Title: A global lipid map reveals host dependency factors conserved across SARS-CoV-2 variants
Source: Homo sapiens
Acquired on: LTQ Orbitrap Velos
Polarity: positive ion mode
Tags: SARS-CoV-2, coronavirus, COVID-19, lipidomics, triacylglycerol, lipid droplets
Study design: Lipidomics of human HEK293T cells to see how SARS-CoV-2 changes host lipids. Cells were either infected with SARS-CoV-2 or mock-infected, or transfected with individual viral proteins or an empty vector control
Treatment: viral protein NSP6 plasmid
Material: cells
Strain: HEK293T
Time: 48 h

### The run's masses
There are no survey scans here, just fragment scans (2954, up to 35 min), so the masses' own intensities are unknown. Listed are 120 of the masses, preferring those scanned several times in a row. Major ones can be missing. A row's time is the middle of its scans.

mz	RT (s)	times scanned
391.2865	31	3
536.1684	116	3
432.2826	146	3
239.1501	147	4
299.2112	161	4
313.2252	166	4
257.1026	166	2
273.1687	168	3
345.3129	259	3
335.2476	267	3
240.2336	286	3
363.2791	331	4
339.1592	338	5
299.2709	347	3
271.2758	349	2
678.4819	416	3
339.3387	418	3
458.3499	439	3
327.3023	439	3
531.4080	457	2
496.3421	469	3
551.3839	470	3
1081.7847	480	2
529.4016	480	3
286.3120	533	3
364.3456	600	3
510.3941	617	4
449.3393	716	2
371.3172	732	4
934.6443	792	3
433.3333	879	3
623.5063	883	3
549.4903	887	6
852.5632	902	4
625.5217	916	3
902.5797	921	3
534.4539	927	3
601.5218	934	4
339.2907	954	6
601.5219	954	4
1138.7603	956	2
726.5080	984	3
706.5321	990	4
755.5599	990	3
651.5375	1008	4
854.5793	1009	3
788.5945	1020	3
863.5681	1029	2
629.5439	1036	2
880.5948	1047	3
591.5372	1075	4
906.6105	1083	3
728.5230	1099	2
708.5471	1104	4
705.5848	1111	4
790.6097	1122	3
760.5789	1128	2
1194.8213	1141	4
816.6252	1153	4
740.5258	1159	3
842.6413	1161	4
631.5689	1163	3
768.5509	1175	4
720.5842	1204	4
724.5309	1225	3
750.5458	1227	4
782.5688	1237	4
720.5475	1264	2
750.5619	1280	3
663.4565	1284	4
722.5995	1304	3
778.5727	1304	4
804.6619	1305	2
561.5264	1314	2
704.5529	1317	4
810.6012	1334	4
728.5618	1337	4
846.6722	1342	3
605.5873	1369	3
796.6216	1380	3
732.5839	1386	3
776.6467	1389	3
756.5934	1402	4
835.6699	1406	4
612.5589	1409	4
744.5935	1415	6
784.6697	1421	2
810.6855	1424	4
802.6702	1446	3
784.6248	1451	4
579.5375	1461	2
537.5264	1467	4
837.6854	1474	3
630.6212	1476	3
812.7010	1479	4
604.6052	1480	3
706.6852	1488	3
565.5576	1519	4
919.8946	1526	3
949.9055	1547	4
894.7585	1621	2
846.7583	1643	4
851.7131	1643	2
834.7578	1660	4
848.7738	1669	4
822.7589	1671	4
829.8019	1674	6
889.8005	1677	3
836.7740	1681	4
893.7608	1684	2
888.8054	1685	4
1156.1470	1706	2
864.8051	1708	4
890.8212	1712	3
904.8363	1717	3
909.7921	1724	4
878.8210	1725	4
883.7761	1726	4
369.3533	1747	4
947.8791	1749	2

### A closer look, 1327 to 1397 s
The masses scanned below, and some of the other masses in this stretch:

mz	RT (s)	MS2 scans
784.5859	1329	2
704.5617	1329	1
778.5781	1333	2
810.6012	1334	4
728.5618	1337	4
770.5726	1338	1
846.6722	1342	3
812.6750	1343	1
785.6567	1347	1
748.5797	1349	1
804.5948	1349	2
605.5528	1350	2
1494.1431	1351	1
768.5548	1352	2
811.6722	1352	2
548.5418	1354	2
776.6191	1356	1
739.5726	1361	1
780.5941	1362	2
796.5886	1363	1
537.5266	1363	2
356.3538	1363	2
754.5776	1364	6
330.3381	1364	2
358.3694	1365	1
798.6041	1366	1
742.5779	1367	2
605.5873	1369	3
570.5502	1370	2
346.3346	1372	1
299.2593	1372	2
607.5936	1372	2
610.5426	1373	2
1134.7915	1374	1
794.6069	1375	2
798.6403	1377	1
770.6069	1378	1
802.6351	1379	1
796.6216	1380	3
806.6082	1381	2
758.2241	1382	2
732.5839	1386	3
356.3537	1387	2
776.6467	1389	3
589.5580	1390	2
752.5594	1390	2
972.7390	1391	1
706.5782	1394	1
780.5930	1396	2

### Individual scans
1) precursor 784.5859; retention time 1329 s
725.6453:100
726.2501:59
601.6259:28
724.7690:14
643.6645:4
Best ion formula, uncertain: C42H84NNaO8P+. This scan alone may not settle the call. Much of the strong signal is not assigned to this ion.

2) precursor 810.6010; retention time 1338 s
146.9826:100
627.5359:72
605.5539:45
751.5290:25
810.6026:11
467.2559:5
Composition C44H86NNaO8P+; not identified further. This scan alone may not settle the call.
Fragment ions:
  146.9826 C2H5NaO4P+
  467.2559 C23H41NaO6P+
  605.5539 C39H73O4+
  751.5290 C41H77NaO8P+ loss of C3H9N
  810.6026 precursor

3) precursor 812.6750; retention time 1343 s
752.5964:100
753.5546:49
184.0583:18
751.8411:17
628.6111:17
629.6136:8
Best ion formula, uncertain: C47H92N2O6P+. The selected precursor is its M+1 isotope peak.

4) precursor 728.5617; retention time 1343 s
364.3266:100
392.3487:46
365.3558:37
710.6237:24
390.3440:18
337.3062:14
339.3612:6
Best ion formula, uncertain: C41H79NO7P+. This scan alone may not settle the call.

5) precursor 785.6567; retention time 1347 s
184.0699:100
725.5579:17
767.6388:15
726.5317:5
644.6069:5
Composition C45H90N2O6P+; not identified further.

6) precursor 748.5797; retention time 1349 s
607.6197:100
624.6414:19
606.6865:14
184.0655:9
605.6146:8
Best ion formula, uncertain: C41H81NO8P+. The selected precursor is its M+2 isotope peak.

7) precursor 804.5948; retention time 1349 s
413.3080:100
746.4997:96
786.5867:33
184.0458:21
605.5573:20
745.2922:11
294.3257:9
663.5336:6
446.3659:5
Best ion formula, uncertain: C47H83NO7P+. This scan alone may not settle the call.

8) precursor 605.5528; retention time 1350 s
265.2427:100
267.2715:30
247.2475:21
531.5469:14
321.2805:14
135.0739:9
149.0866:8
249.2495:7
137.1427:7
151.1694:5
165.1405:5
Best ion formula, uncertain: C39H73O4+. Much of the strong signal is not assigned to this ion.

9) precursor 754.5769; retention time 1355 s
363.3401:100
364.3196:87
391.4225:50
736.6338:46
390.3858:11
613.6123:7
Best ion formula, uncertain: C43H81NO7P+. This scan alone may not settle the call.

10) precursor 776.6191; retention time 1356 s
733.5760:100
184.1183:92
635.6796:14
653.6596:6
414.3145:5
Best ion formula, uncertain: C43H87NO8P+. This scan alone may not settle the call. Much of the strong signal is not assigned to this ion.

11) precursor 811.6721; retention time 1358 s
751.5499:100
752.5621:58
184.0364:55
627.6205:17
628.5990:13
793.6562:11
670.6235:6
Best ion formula, uncertain: C47H92N2O6P+. This scan alone may not settle the call. Much of the strong signal is not assigned to this ion.

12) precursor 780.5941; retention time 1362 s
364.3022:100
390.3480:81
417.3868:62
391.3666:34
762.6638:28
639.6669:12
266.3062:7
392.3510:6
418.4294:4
Best ion formula, uncertain: C45H83NO7P+. Class: Glycerophospholipids.
Fragment ions:
  364.3022 C26H38N+

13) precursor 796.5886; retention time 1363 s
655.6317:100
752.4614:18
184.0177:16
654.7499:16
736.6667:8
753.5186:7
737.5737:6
Best ion formula, uncertain: C45H83NO8P+.

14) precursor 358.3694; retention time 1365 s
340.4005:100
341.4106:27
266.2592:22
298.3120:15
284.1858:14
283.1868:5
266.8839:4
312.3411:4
Best ion formula, uncertain: C22H48NO2+. Much of the strong signal is not assigned to this ion.

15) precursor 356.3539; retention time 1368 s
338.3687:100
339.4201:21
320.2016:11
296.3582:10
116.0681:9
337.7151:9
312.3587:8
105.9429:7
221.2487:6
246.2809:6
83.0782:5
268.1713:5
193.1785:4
Best ion formula, uncertain: C22H46NO2+. Much of the strong signal is not assigned to this ion.

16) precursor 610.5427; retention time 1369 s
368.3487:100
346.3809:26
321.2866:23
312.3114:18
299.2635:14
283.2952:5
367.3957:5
Best ion formula, uncertain: C37H72NO5+. This scan alone may not settle the call.

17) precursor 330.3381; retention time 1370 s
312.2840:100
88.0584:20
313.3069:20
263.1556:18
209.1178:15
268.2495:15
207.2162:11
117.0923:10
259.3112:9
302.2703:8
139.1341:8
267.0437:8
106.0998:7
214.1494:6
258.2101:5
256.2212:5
Best ion formula, uncertain: C20H44NO2+. This scan alone may not settle the call. Much of the strong signal is not assigned to this ion.

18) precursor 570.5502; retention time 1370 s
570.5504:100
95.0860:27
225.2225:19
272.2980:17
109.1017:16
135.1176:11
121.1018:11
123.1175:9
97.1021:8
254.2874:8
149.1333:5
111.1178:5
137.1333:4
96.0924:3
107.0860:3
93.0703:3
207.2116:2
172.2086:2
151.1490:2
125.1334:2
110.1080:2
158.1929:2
Best ion formula, uncertain: C35H72NO4+. This scan alone may not settle the call.
Fragment ions:
  93.0703 C7H9+
  95.0860 C7H11+
  97.1021 C7H13+
  107.0860 C8H11+
  109.1017 C8H13+
  111.1178 C8H15+
  121.1018 C9H13+
  123.1175 C9H15+
  125.1334 C9H17+
  135.1176 C10H15+
  137.1333 C10H17+
  149.1333 C11H17+
  151.1490 C11H19+
  207.2116 C15H27+
  225.2225 C15H29O+
  570.5504 precursor

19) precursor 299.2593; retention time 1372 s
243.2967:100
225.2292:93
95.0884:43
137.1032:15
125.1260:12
Best ion formula, uncertain: C18H35O3+. This scan alone may not settle the call. Much of the strong signal is not assigned to this ion.

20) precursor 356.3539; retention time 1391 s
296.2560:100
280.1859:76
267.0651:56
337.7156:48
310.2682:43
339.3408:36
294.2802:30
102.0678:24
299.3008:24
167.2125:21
Best ion formula, uncertain: C22H46NO2+. Much of the strong signal is not assigned to this ion.

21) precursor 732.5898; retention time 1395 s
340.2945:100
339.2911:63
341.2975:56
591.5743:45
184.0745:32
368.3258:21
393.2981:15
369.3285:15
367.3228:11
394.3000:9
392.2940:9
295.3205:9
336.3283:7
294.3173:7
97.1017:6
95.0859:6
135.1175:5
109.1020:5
Best ion formula, uncertain: C41H83NO7P+.
Fragment ions:
  95.0859 C7H11+
  97.1017 C7H13+
  109.1020 C8H13+
  135.1175 C10H15+
  184.0745 C5H15NO4P+
  294.3173 C20H40N+
  336.3283 C22H42NO+
  339.2911 C21H39O3+
  367.3228 C23H43O3+
  392.2940 C20H43NO4P+
  591.5743 C39H75O3+

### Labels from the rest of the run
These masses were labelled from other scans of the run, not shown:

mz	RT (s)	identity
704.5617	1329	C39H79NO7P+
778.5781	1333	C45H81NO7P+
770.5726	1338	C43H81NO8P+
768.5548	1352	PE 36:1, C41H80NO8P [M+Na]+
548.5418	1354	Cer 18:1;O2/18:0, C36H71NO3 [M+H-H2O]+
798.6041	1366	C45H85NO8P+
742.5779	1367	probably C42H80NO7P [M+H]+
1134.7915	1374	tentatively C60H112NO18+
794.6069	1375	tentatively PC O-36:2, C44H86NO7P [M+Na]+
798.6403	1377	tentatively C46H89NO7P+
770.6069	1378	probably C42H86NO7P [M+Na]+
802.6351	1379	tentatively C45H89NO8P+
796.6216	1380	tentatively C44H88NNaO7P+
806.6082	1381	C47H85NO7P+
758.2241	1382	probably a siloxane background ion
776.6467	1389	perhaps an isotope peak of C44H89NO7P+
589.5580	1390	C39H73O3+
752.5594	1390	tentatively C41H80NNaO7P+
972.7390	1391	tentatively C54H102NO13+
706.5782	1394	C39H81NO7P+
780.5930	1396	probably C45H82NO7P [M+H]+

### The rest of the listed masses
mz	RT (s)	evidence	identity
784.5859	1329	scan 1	tentatively C42H84NNaO8P+ (the spectrum may be mixed)
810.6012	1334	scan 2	probably C44H86NNaO8P+
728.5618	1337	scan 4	tentatively C41H79NO7P+
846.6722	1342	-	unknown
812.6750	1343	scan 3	perhaps an isotope peak of C47H92N2O6P+
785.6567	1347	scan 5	probably C45H90N2O6P+
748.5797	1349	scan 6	perhaps an isotope peak of C41H81NO8P+
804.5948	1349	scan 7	tentatively C47H83NO7P+
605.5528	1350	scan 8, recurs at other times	tentatively C39H73O4+ (the spectrum may be mixed) (perhaps background, or a peak's tail)
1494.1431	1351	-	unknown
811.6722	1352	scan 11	tentatively C47H92N2O6P+ (the spectrum may be mixed)
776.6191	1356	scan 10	tentatively C43H87NO8P+ (the spectrum may be mixed)
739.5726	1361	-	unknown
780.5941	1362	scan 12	tentatively C45H83NO7P+
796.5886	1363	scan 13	tentatively C45H83NO8P+
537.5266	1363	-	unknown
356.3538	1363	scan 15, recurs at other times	tentatively C22H46NO2+ (the spectrum may be mixed) (perhaps background, or a peak's tail)
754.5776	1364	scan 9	tentatively C43H81NO7P+
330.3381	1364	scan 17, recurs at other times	tentatively C20H44NO2+ (the spectrum may be mixed) (perhaps background, or a peak's tail)
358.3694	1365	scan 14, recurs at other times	tentatively C22H48NO2+ (the spectrum may be mixed) (perhaps background, or a peak's tail)
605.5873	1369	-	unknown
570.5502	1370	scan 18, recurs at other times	tentatively C35H72NO4+ (perhaps background, or a peak's tail)
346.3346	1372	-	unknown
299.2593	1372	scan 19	tentatively C18H35O3+ (the spectrum may be mixed)
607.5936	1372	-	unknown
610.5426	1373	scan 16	tentatively C37H72NO5+
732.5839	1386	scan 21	tentatively C41H83NO7P+
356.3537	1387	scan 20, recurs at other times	tentatively C22H46NO2+ (the spectrum may be mixed) (perhaps background, or a peak's tail)